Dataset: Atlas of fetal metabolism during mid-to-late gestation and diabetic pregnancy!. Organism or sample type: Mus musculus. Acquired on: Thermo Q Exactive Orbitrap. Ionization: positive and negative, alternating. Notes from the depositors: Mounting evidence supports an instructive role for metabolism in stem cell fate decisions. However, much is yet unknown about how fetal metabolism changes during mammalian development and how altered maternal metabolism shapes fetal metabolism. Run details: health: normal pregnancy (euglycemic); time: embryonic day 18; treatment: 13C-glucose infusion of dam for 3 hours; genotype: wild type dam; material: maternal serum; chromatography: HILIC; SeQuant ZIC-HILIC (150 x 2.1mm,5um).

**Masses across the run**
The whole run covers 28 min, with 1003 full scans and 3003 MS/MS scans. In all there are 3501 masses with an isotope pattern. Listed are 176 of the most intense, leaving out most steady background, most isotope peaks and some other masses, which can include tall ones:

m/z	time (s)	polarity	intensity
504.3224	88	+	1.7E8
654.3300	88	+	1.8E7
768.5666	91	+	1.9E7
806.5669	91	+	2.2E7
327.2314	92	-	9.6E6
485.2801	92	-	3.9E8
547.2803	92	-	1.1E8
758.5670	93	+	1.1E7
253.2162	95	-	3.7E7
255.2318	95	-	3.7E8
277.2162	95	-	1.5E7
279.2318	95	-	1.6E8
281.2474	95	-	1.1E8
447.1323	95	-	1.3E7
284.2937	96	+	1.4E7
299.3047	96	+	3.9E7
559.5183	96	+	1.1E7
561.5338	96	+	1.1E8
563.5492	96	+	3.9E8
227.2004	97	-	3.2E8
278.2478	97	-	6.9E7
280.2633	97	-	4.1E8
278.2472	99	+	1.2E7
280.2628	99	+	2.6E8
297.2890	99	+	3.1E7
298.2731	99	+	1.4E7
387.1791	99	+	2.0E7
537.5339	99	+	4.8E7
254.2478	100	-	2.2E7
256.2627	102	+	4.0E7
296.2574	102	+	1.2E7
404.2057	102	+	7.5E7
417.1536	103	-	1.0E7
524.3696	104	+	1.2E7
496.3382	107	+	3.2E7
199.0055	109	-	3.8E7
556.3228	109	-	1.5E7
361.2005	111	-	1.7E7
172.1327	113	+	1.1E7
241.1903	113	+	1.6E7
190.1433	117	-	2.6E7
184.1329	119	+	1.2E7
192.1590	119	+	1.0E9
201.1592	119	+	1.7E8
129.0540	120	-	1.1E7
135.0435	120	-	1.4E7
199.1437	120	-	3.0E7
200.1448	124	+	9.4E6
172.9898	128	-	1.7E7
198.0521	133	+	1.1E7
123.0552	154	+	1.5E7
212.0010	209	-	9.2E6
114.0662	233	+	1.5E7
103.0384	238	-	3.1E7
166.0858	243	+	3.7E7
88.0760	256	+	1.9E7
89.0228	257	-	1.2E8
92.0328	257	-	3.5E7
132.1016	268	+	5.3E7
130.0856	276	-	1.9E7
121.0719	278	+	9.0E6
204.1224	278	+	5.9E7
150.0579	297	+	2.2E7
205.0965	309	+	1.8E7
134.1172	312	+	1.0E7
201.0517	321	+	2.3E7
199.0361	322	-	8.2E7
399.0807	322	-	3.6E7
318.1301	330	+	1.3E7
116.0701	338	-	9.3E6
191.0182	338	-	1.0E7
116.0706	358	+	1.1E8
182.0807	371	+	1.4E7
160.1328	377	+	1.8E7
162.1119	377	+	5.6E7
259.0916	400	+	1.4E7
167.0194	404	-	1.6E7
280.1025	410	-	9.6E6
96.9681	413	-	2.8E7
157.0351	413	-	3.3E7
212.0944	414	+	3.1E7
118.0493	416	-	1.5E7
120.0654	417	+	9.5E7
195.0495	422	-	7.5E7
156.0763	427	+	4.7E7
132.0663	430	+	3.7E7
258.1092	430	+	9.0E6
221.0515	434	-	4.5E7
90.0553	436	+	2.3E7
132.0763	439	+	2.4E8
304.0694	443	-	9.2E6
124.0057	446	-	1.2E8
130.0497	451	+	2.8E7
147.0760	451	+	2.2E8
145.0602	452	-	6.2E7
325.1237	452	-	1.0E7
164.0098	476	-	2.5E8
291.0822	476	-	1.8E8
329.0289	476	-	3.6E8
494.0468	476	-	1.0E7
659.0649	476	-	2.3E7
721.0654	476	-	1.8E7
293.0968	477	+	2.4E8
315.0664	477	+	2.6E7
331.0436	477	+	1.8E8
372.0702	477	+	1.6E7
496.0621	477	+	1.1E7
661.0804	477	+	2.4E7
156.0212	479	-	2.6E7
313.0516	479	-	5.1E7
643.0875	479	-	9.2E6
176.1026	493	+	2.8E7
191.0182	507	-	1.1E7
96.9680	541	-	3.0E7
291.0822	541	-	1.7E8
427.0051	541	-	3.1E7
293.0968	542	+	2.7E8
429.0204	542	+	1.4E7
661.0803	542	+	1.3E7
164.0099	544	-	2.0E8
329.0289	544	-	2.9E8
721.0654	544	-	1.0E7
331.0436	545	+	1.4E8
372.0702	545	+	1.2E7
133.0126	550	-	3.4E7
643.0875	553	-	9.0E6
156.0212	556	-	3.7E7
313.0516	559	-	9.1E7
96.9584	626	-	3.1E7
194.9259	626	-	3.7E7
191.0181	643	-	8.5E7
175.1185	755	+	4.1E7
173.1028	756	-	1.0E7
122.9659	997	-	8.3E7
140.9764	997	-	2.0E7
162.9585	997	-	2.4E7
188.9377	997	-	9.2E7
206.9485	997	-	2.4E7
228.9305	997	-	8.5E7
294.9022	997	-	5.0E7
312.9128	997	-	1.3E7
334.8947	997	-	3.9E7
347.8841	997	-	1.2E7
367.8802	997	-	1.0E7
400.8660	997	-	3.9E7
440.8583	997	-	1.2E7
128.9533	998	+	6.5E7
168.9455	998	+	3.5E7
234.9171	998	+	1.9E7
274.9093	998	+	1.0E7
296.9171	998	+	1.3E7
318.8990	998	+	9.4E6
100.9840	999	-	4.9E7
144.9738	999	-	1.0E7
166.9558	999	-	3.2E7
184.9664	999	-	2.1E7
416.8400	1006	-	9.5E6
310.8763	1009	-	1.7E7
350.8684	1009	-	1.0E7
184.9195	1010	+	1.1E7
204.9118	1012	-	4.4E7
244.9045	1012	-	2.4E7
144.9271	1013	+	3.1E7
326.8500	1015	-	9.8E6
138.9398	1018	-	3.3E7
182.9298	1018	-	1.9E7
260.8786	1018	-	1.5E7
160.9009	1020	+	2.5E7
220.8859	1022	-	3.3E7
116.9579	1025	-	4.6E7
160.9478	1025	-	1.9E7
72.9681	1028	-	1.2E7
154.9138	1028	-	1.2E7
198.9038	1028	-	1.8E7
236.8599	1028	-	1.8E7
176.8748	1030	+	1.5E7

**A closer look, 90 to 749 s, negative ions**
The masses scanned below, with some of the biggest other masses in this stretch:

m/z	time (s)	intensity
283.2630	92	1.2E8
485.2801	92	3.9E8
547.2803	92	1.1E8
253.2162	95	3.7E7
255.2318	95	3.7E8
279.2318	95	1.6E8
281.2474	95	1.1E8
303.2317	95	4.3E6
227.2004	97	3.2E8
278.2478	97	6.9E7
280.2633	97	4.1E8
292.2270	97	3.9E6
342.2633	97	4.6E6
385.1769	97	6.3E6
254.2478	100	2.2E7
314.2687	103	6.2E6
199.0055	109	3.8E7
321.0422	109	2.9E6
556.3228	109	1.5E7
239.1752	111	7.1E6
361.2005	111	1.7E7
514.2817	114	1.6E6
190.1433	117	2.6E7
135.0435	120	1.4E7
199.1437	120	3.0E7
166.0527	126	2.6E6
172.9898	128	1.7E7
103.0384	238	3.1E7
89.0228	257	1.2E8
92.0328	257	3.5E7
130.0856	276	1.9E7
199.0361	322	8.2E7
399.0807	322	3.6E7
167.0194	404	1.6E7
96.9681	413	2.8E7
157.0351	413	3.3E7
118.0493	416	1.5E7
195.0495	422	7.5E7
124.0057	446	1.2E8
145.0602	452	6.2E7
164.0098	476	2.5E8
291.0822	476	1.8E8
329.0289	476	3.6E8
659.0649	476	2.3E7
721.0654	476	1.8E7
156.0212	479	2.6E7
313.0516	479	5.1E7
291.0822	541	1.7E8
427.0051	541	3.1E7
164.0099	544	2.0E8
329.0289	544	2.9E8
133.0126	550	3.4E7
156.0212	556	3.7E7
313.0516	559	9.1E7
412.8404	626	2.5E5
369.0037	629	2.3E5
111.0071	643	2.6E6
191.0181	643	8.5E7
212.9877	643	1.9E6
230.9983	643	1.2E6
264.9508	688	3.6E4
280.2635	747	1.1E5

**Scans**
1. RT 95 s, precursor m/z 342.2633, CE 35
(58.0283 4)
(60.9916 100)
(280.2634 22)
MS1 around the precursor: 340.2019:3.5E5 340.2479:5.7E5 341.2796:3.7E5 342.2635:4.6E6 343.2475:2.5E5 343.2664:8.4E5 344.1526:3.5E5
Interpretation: The ion is C19H36NO4-. Another ion of the same compound would help confirm this. Some main peaks are unassigned, so the spectrum may be mixed.

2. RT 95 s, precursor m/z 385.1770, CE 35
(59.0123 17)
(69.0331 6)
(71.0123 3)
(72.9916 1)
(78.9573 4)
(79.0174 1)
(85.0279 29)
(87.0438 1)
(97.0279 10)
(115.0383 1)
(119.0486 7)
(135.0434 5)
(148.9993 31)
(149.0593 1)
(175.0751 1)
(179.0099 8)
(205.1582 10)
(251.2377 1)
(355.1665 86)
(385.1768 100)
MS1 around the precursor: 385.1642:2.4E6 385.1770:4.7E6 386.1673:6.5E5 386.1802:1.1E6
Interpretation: Reads as metal adduct ion. (p = 0.50)

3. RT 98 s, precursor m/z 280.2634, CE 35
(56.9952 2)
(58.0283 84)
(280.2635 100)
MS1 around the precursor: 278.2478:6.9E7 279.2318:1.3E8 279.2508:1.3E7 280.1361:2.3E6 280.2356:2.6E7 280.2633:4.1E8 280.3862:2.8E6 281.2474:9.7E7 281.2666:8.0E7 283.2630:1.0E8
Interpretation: The ion is C18H34NO-. A better scan would help confirm this.

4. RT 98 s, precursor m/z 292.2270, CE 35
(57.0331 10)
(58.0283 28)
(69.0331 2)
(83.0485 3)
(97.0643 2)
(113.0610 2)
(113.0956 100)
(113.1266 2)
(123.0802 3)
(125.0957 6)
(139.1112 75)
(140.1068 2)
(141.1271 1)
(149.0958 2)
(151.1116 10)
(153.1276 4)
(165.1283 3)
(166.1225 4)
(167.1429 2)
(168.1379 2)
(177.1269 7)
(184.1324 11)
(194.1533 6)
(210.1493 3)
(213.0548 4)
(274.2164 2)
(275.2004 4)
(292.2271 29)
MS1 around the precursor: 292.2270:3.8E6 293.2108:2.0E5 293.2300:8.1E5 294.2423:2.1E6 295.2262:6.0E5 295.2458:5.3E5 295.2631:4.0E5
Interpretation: The ion is C18H30NO2-. Some main peaks are unassigned, so the spectrum may be mixed.

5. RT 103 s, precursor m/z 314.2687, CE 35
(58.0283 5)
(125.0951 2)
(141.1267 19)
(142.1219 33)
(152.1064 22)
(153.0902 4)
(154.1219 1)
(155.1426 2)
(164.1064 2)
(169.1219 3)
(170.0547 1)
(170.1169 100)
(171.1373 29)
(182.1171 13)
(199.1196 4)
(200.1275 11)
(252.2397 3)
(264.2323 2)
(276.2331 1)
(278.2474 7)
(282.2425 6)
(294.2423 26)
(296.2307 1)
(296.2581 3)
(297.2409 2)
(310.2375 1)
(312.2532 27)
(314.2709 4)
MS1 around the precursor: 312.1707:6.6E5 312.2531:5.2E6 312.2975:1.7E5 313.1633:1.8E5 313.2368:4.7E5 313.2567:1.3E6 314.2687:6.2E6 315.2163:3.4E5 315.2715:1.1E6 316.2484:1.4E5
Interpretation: The ion is C18H36NO3-. Some main peaks are unassigned, so the spectrum may be mixed.

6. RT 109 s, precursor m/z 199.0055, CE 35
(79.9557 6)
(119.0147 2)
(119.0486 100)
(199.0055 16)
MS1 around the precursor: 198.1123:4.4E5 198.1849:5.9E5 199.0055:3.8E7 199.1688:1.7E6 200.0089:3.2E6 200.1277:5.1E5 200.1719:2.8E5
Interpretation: The ion is C8H7O4S-. A better scan would help confirm this. Some main peaks are unassigned, so the spectrum may be mixed.

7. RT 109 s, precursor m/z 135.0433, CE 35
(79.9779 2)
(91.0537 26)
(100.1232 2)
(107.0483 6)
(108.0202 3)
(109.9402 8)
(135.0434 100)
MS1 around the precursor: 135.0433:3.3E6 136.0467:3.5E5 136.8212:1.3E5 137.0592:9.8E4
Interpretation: Mass differences fit CO to 107.0483, CO2 to 91.0537.

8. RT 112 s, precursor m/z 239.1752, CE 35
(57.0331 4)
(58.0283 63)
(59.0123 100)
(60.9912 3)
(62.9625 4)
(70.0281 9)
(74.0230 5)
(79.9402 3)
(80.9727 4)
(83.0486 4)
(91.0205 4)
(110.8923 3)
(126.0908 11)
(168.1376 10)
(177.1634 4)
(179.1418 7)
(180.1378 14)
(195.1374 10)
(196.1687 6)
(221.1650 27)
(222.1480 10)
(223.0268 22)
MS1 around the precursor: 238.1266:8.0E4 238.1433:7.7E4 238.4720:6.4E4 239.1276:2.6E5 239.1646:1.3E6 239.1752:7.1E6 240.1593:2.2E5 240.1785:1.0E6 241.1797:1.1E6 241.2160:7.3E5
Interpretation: Best ion formula, uncertain: C13H23N2O2-. Some main peaks are unassigned, so the spectrum may be mixed.

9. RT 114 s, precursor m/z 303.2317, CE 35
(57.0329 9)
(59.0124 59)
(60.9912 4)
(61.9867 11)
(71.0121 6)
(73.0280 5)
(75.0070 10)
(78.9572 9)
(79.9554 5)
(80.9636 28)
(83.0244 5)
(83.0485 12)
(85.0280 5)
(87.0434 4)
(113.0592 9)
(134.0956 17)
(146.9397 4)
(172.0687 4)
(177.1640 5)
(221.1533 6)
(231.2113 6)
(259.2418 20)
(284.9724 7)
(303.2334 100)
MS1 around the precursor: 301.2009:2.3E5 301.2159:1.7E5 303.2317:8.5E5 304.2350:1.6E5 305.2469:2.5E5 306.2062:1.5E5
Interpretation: The ion is C20H31O2-.

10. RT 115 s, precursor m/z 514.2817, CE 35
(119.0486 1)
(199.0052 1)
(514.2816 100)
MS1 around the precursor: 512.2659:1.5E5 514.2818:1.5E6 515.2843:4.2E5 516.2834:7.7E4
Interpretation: Best ion formula, uncertain: C26H44NO7S-. A better scan would help confirm this. (p = 0.71)

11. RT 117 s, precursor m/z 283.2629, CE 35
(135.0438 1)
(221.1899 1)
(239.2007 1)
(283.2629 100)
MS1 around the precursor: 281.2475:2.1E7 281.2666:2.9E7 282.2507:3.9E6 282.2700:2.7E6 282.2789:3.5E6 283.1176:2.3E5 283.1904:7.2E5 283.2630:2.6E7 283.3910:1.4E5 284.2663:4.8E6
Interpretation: Best ion formula, uncertain: C18H35O2-. (p = 0.82).
Fragment ions:
283.2629: C18H35O2- (precursor)
239.2007: C15H27O2-
221.1899: C15H25O-

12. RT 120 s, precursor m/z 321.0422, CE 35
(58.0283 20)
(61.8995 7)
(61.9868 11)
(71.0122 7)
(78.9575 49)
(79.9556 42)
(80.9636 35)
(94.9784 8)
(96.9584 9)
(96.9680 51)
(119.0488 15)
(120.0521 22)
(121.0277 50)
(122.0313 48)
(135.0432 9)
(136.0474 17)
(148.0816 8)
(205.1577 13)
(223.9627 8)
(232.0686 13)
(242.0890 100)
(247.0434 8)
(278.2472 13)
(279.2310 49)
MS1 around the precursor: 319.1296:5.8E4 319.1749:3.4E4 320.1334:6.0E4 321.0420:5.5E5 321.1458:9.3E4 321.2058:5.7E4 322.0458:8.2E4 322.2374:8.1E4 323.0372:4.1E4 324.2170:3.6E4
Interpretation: Best ion formula, uncertain: C15H13O6S-. Some main peaks are unassigned, so the spectrum may be mixed.

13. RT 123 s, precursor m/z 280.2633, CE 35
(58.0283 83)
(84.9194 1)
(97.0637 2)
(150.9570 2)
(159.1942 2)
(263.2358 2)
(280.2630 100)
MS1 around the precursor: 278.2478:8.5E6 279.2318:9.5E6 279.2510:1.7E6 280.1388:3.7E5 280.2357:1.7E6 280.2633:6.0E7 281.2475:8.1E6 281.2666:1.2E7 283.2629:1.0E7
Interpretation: Best ion formula, uncertain: C18H34NO-.

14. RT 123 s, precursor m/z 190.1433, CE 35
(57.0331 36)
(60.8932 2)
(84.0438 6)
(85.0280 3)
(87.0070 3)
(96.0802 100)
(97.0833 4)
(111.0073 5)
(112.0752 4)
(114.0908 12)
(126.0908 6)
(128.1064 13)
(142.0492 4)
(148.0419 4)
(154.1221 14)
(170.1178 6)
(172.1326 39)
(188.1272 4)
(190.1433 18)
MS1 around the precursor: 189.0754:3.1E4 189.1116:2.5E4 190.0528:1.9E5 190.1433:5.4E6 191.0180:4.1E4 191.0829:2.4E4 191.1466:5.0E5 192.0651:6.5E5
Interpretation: The ion is C9H20NO3-.

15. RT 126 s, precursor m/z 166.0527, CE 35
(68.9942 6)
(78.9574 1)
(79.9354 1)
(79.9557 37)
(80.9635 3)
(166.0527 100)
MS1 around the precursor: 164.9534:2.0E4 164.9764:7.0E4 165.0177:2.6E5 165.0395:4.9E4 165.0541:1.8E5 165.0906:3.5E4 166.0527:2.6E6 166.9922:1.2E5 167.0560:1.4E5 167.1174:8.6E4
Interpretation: Reads as inorganic or metal-containing ion. A better scan would help confirm this. (p = 0.78)

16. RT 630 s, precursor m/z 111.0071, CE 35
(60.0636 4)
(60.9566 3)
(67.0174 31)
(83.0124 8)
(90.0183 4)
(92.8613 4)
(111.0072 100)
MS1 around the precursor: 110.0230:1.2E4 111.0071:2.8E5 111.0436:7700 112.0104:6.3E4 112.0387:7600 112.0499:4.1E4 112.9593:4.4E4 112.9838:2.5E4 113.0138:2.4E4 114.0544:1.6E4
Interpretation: Mass differences fit CO to 83.0124, CO2 to 67.0174.

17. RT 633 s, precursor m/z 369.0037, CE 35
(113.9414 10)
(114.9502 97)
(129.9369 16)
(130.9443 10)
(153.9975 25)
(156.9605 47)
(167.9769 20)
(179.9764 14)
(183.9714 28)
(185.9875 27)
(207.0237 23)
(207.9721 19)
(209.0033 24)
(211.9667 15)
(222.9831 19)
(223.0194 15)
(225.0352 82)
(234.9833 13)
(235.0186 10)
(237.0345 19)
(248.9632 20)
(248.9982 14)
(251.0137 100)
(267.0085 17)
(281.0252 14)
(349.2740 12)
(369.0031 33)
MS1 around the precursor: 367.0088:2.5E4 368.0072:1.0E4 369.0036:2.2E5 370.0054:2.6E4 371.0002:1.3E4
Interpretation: Reads as inorganic or metal-containing ion. A better scan would help confirm this. (p = 0.78)

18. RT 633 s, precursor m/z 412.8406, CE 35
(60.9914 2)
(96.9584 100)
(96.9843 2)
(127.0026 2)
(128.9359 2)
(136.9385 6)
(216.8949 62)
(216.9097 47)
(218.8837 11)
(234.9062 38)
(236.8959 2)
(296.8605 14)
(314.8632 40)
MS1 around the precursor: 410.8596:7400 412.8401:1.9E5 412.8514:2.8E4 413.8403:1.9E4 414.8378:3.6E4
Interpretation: Reads as inorganic or metal-containing ion. (p = 0.80)

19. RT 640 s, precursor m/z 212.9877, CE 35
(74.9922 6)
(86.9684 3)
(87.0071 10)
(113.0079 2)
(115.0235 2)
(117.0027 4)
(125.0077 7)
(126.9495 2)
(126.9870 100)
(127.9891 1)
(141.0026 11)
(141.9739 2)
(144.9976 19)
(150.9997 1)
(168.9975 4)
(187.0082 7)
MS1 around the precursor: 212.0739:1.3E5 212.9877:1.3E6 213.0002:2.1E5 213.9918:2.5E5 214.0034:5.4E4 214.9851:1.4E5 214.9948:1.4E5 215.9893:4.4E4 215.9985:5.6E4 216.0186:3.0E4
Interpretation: Mass differences fit C3H2O3 to 126.9870.

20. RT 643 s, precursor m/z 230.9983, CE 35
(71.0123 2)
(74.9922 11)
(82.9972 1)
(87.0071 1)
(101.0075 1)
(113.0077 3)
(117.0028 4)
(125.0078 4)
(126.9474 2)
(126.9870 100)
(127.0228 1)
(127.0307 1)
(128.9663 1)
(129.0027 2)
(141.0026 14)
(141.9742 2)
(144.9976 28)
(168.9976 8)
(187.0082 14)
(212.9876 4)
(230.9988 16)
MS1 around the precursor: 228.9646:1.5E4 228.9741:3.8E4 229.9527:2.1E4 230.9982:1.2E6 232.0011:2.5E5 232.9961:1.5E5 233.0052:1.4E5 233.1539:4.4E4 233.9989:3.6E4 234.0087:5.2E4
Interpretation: Mass differences fit CO2 to 187.0082, C3H2O3 to 144.9976.

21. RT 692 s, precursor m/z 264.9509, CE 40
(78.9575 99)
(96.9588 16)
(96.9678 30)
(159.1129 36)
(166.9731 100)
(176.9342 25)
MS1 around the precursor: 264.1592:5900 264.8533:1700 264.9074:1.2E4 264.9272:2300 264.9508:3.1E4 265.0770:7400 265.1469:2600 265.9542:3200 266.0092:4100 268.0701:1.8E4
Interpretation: The ion is C3H7O10P2-. Some main peaks are unassigned, so the spectrum may be mixed.

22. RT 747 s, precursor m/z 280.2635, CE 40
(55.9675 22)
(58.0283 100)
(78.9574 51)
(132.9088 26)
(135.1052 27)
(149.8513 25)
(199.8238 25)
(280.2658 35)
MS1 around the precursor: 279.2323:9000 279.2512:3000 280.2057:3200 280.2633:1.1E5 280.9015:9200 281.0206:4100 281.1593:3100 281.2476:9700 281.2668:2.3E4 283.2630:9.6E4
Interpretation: Best ion formula, uncertain: C18H34NO-. Some main peaks are unassigned, so the spectrum may be mixed.

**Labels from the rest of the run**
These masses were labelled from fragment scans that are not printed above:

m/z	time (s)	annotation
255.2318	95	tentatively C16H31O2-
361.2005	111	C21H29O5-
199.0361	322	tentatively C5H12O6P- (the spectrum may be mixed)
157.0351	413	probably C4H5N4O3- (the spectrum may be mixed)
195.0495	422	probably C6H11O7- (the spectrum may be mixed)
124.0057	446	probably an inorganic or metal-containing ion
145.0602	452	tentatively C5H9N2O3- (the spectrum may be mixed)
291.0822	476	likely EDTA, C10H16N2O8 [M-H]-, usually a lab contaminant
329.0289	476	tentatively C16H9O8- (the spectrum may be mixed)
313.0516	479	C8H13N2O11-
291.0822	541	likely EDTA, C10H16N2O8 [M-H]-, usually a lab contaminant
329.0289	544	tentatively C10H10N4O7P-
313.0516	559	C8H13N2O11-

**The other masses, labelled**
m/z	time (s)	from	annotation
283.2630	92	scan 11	tentatively C18H35O2-
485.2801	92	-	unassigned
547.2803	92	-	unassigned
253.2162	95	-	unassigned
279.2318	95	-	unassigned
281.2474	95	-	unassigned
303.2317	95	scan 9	probably C20H31O2-
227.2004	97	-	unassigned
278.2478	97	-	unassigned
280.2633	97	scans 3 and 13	probably C18H34NO-
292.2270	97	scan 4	probably C18H30NO2- (the spectrum may be mixed)
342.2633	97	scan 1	probably C19H36NO4- (the spectrum may be mixed)
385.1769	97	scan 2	probably a metal adduct ion
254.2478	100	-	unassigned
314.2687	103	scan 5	probably C18H36NO3- (the spectrum may be mixed)
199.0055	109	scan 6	probably C8H7O4S- (the spectrum may be mixed)
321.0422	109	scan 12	tentatively C15H13O6S- (the spectrum may be mixed)
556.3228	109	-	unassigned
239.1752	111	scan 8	tentatively C13H23N2O2- (the spectrum may be mixed)
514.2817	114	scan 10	tentatively C26H44NO7S-
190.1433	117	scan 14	probably C9H20NO3-
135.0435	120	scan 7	unassigned
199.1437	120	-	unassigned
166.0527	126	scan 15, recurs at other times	probably an inorganic or metal-containing ion (perhaps background, or a peak's tail)
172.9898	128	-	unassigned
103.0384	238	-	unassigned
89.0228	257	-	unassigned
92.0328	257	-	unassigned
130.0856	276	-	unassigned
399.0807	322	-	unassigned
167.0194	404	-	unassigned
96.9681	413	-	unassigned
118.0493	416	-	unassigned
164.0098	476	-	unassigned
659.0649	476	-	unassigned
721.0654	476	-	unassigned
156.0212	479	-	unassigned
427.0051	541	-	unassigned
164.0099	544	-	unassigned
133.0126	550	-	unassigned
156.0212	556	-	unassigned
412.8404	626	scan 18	probably an inorganic or metal-containing ion
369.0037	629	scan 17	probably an inorganic or metal-containing ion
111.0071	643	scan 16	unassigned
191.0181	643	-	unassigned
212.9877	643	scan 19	unassigned
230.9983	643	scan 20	unassigned
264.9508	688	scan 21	probably C3H7O10P2- (the spectrum may be mixed)
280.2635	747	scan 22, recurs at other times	tentatively C18H34NO- (the spectrum may be mixed) (perhaps background, or a peak's tail)